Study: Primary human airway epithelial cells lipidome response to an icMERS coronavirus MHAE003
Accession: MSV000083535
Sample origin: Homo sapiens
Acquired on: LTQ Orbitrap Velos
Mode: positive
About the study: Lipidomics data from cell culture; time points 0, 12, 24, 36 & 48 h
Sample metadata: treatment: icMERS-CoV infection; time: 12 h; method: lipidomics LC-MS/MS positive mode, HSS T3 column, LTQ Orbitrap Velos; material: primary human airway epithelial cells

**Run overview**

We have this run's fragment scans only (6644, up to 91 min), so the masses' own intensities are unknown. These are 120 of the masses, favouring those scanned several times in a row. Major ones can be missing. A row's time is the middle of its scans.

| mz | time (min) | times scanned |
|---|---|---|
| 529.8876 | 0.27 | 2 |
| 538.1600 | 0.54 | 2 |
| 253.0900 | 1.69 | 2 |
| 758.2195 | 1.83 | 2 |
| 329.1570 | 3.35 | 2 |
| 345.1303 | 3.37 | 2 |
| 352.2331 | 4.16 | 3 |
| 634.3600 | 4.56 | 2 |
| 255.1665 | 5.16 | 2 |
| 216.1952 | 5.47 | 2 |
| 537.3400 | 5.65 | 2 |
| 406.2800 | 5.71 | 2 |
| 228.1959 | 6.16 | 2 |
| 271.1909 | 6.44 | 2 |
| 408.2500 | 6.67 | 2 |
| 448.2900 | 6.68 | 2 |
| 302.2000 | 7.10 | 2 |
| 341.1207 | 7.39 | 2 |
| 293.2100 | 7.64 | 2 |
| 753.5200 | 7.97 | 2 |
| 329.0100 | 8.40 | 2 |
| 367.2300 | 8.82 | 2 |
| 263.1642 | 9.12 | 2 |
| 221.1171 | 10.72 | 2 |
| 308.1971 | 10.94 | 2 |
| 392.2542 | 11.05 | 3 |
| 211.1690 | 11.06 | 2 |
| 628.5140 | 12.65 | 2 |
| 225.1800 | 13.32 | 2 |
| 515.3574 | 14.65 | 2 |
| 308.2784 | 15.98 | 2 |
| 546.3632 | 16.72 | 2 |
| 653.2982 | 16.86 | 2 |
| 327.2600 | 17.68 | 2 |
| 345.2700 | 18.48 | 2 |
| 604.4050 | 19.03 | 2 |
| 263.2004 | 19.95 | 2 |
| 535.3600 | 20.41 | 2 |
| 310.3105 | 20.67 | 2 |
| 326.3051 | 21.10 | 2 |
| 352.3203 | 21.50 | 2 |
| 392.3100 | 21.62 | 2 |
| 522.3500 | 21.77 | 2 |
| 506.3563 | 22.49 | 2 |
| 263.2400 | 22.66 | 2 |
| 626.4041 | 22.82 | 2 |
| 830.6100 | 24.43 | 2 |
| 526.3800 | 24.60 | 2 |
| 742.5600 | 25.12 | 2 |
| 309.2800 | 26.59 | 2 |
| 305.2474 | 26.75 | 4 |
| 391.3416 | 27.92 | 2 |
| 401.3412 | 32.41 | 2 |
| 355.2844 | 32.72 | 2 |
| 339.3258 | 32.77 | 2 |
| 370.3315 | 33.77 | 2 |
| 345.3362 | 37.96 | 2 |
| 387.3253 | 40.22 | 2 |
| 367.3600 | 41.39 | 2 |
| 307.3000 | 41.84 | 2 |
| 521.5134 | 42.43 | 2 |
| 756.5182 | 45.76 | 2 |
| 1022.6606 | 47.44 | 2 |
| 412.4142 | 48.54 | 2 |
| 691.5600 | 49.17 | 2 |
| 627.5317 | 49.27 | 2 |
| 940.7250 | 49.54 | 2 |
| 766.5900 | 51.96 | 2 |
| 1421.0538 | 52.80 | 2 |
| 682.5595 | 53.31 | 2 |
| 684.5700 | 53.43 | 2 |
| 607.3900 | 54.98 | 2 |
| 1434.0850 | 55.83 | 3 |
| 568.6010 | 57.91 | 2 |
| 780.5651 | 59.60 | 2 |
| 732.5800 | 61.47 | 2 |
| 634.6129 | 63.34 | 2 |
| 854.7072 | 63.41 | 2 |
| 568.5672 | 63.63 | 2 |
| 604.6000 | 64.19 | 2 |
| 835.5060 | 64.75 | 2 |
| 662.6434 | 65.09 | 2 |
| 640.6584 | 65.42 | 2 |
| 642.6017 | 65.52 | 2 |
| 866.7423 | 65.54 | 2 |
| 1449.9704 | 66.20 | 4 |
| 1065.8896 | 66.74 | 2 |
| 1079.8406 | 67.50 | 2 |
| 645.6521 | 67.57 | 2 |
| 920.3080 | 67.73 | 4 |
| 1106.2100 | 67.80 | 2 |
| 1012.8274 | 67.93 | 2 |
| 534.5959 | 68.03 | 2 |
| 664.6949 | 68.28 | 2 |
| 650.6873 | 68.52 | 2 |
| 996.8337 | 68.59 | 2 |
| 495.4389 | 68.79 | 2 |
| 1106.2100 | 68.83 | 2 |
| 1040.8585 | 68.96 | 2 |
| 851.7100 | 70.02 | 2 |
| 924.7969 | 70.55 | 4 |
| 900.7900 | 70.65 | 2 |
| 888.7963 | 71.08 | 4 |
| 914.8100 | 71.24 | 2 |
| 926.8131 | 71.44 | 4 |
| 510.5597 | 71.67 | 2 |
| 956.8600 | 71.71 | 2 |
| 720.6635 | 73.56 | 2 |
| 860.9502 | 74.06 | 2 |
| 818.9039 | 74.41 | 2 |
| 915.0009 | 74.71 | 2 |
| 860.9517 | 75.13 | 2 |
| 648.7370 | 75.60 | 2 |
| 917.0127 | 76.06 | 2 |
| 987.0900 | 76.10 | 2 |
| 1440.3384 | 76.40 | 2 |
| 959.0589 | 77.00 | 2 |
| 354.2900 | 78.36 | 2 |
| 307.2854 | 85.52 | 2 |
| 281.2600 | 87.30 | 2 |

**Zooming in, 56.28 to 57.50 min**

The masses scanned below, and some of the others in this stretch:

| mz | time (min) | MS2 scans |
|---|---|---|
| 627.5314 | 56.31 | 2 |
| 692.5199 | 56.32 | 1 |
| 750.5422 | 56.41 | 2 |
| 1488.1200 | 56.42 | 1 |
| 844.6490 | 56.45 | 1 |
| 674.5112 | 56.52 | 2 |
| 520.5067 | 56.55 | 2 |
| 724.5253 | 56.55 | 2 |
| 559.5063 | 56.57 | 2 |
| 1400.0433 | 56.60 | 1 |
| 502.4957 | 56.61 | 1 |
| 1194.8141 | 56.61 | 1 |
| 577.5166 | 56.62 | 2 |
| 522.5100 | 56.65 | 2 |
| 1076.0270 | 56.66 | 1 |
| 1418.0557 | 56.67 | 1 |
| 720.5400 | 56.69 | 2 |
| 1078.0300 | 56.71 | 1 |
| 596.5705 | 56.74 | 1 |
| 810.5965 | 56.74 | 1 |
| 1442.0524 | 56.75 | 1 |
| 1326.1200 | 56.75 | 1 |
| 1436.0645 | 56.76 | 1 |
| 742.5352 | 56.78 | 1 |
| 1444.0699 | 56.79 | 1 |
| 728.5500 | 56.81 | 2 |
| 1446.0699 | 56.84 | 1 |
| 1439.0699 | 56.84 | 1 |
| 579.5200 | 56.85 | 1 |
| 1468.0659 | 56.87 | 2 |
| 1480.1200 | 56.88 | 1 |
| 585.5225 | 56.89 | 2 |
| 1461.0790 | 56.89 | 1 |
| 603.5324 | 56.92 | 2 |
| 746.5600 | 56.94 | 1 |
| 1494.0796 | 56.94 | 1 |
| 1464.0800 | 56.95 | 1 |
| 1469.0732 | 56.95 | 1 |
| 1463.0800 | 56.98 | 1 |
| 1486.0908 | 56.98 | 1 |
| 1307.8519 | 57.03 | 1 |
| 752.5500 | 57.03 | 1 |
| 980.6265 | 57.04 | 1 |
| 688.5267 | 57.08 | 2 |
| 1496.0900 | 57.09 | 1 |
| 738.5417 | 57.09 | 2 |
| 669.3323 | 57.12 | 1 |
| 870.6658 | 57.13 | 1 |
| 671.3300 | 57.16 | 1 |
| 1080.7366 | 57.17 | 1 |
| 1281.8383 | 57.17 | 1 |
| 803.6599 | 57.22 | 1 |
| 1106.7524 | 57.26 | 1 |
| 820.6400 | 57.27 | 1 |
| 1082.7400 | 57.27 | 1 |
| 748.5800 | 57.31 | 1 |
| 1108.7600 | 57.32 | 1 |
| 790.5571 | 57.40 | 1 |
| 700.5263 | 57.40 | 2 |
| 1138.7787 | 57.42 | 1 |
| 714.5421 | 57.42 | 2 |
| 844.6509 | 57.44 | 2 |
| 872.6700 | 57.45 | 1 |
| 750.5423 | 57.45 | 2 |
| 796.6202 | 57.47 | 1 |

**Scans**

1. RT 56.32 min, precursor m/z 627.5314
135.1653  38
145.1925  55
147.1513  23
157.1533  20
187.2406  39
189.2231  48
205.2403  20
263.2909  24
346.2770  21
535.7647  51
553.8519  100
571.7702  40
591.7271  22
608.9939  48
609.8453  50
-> The ion is C41H71O4+. A better scan would help confirm this.

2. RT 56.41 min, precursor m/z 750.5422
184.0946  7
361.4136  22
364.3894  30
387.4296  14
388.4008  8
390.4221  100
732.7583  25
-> A weak lead: PE 38:4, C43H78NO8P, [M+H-H2O]+. (p = 0.59)

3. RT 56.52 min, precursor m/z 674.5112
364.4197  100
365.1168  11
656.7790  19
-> Ion formula probably C37H73NO7P+. Much of the strong signal is not assigned to this ion.

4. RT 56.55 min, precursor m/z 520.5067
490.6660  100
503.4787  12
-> The ion is C34H66NO2+. A better scan would help confirm this. Much of the strong signal is not assigned to this ion.

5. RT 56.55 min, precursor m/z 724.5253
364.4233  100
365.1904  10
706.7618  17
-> Ion formula probably C41H75NO7P+. Much of the strong signal is not assigned to this ion.

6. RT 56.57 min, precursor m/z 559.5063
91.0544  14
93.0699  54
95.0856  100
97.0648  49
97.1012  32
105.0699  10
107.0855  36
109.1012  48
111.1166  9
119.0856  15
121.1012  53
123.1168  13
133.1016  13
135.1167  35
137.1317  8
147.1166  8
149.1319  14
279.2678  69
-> Ion formula probably C37H67O3+. This ion alone may not settle the call. (p = 0.84).
Peak formulas, by exact mass:
  279.2678 C19H35O+
  149.1319 C11H17+
  147.1166 C11H15+
  137.1317 C10H17+
  135.1167 C10H15+
  133.1016 C10H13+
  123.1168 C9H15+
  121.1012 C9H13+
  119.0856 C9H11+
  111.1166 C8H15+
  109.1012 C8H13+
  107.0855 C8H11+
  105.0699 C8H9+
  97.1012 C7H13+
  97.0648 C6H9O+
  95.0856 C7H11+
  93.0699 C7H9+
  91.0544 C7H7+

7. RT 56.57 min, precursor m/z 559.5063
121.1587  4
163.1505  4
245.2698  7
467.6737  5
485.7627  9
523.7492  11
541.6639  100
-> Reads as inorganic or metal-containing ion. (p = 0.65)

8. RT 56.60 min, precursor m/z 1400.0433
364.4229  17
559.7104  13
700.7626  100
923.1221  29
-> Ion formula probably C78H149N2O14P2+. This ion alone may not settle the call. Much of the strong signal is not assigned to this ion.

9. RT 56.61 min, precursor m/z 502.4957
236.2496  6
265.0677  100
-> Ion formula probably C34H64NO+. This ion alone may not settle the call.

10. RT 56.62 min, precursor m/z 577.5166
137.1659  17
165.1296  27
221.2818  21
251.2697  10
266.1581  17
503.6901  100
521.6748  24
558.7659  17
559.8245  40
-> The ion is C37H69O4+. A better scan would help confirm this.

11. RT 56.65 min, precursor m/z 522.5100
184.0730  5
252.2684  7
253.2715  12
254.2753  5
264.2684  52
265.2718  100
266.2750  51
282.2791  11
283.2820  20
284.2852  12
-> Reads as inorganic or metal-containing ion. A better scan would help confirm this. (p = 0.77)

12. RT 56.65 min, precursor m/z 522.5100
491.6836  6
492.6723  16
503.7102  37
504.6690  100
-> Reads as inorganic or metal-containing ion. (p = 0.65)

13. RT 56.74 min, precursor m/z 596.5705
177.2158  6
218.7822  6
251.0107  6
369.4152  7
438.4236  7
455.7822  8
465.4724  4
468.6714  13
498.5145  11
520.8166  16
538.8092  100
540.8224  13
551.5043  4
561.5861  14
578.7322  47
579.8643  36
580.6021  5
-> Reads as inorganic or metal-containing ion. (p = 0.65)

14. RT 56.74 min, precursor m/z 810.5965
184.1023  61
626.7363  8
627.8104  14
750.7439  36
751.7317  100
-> Ion formula probably C46H85NO8P+. Much of the strong signal is not assigned to this ion.

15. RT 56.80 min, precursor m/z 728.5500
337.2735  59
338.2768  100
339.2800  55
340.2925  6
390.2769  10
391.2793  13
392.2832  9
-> Ion formula probably C41H77NO7P+. The selected precursor is its M+2 isotope peak. (p = 0.67)

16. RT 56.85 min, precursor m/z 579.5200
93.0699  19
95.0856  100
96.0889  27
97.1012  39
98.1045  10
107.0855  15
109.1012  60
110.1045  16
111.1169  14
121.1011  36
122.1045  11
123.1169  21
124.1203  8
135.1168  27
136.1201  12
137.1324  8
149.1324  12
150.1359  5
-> Fragments with one fitting formula: 149.1324 C11H17+, 137.1324 C10H17+, 135.1168 C10H15+, 123.1169 C9H15+, 121.1011 C9H13+, 111.1169 C8H15+, 109.1012 C8H13+, 107.0855 C8H11+, 97.1012 C7H13+, 95.0856 C7H11+, 93.0699 C7H9+. No confident formula. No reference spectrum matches.

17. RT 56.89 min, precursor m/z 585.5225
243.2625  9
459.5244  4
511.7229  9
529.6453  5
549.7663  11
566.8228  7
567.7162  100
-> Reads as inorganic or metal-containing ion. (p = 0.65)

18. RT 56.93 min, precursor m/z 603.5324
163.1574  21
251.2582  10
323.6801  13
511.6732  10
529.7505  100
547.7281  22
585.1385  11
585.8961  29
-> The ion is C39H71O4+. A better scan would help confirm this.

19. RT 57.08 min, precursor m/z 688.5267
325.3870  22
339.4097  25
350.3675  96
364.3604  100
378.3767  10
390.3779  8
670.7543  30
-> The ion is C38H75NO7P+. A better scan would help confirm this. Much of the strong signal is not assigned to this ion.

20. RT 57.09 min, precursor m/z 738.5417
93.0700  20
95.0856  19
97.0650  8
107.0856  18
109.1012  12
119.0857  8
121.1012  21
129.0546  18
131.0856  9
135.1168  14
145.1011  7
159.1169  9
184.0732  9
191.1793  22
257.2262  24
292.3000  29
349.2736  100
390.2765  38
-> Ion C42H77NO7P+, likely [M+H]+ of C42H76NO7P; structure open. (p = 0.98). Class: Glycerophospholipids.
Peak formulas, by exact mass:
  390.2765 C20H41NO4P+
  349.2736 C22H37O3+
  292.3000 C20H38N+
  257.2262 C19H29+
  191.1793 C14H23+
  184.0732 C5H15NO4P+
  159.1169 C12H15+
  145.1011 C11H13+
  135.1168 C10H15+
  131.0856 C10H11+
  129.0546 C6H9O3+
  121.1012 C9H13+
  119.0857 C9H11+
  109.1012 C8H13+
  107.0856 C8H11+
  97.0650 C6H9O+
  95.0856 C7H11+
  93.0700 C7H9+

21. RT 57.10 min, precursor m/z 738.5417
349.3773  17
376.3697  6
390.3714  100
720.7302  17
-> A weak lead: PC 34:3, C42H78NO8P, [M+H-H2O]+. (p = 0.63).
Peak formulas, by exact mass:
  390.3714 C26H48NO+

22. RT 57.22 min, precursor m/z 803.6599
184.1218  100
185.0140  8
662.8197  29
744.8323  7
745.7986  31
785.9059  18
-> Ion formula probably C45H92N2O7P+. A better scan would help confirm this.

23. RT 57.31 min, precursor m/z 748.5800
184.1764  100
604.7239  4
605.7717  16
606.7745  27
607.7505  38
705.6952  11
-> Ion formula probably C41H83NO8P+. A better scan would help confirm this. Much of the strong signal is not assigned to this ion.

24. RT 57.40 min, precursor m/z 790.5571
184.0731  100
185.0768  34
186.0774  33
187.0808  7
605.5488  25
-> Ion C42H81NO10P+, likely [M+H]+ of C42H80NO10P; structure open. (p = 0.86). Class: Glycerophospholipids. A better scan would help confirm this.
Peak formulas, by exact mass:
  605.5488 C39H73O4+
  184.0731 C5H15NO4P+

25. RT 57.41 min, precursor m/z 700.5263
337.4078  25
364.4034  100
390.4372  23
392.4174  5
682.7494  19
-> Ion formula probably C39H75NO7P+.

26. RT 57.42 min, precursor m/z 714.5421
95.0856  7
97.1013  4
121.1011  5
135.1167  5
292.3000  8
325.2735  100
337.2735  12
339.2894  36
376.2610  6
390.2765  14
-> Ion C40H77NO7P+, likely [M+H]+ of C40H76NO7P; structure open. (p = 0.99). Class: Glycerophospholipids.
Peak formulas, by exact mass:
  390.2765 C20H41NO4P+
  376.2610 C19H39NO4P+
  339.2894 C21H39O3+
  337.2735 C21H37O3+
  325.2735 C20H37O3+
  292.3000 C20H38N+
  135.1167 C10H15+
  121.1011 C9H13+
  97.1013 C7H13+
  95.0856 C7H11+

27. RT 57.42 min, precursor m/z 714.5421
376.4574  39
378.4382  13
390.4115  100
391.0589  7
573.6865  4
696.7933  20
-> Ion C40H77NO7P+, likely [M+H]+ of C40H76NO7P; structure open. (p = 0.93). Class: Glycerophospholipids. A better scan would help confirm this.
Peak formulas, by exact mass:
  390.4115 C27H52N+

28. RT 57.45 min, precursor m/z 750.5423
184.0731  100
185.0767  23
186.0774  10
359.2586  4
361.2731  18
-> Ion formula probably C43H77NO7P+. (p = 0.82). Class: Glycerophospholipids.
Peak formulas, by exact mass:
  361.2731 C23H37O3+
  359.2586 C23H35O3+
  184.0731 C5H15NO4P+

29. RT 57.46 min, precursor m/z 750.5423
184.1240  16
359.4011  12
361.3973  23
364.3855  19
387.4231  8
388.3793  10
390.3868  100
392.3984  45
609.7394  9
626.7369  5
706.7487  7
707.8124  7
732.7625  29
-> A weak lead: PE 38:4, C43H78NO8P, [M+H-H2O]+.

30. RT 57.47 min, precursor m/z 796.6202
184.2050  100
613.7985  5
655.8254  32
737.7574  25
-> Ion C46H87NO7P+, likely [M+H-H2O]+ of C46H88NO8P; structure open. (p = 0.74). Class: Glycerophospholipids.
Peak formulas, by exact mass:
  184.2050 C12H26N+

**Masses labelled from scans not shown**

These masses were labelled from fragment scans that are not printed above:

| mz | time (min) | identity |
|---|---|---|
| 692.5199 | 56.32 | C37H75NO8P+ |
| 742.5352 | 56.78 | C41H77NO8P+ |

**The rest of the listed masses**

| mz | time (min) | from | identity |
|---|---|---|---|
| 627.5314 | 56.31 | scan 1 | probably C41H71O4+ |
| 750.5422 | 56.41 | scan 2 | tentatively PE 38:4, C43H78NO8P [M+H-H2O]+ |
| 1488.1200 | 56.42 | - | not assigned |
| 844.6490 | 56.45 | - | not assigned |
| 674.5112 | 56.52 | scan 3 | tentatively C37H73NO7P+ (the spectrum may be mixed) |
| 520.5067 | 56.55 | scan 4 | probably C34H66NO2+ (the spectrum may be mixed) |
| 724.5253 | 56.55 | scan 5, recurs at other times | tentatively C41H75NO7P+ (the spectrum may be mixed) (perhaps background, or a peak's tail) |
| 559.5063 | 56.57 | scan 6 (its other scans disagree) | tentatively C37H67O3+ |
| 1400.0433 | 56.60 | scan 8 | tentatively C78H149N2O14P2+ (the spectrum may be mixed) |
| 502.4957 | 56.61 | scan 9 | tentatively C34H64NO+ |
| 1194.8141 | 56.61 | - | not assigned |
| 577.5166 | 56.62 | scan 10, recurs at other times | probably C37H69O4+ (perhaps background, or a peak's tail) |
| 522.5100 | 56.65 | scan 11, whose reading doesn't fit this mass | not assigned |
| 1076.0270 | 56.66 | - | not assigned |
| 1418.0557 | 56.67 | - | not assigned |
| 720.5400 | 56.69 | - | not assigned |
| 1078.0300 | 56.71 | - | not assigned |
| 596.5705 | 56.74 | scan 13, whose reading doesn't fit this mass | not assigned |
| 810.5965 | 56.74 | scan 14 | tentatively C46H85NO8P+ (the spectrum may be mixed) |
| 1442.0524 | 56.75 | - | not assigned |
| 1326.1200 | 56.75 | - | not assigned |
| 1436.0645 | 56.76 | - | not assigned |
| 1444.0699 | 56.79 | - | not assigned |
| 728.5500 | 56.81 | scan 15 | perhaps an isotope peak of C41H77NO7P+ |
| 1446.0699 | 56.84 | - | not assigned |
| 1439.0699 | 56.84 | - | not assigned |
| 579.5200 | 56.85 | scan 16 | not assigned |
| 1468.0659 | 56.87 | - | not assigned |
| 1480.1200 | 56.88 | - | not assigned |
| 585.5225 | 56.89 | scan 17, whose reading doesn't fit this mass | not assigned |
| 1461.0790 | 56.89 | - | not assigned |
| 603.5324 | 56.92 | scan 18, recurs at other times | probably C39H71O4+ (perhaps background, or a peak's tail) |
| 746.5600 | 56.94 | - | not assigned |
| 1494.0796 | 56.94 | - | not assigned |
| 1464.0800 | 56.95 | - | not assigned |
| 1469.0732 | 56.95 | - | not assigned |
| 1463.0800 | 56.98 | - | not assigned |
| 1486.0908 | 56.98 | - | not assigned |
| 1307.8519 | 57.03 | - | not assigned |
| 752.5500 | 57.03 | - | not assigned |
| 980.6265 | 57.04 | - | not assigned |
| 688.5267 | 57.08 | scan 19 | probably C38H75NO7P+ (the spectrum may be mixed) |
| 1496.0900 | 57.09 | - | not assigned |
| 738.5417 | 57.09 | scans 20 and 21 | tentatively PC 34:3, C42H78NO8P [M+H-H2O]+ |
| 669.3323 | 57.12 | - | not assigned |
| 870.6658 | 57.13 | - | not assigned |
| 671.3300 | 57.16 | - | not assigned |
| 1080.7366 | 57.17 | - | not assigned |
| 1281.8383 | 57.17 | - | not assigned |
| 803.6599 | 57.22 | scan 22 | tentatively C45H92N2O7P+ |
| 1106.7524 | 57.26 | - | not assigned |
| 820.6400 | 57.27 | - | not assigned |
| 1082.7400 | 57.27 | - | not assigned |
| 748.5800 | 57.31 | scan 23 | tentatively C41H83NO8P+ (the spectrum may be mixed) |
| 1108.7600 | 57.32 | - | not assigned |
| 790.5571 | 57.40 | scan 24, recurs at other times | probably C42H80NO10P [M+H]+ (perhaps background, or a peak's tail) |
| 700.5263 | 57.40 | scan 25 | tentatively C39H75NO7P+ |
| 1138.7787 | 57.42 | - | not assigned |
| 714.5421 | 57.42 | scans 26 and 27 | probably C40H76NO7P [M+H]+ |
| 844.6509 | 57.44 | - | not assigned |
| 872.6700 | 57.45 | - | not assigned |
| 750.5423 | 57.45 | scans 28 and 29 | tentatively PE 38:4, C43H78NO8P [M+H-H2O]+ |
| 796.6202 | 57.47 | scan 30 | probably C46H88NO8P [M+H-H2O]+ |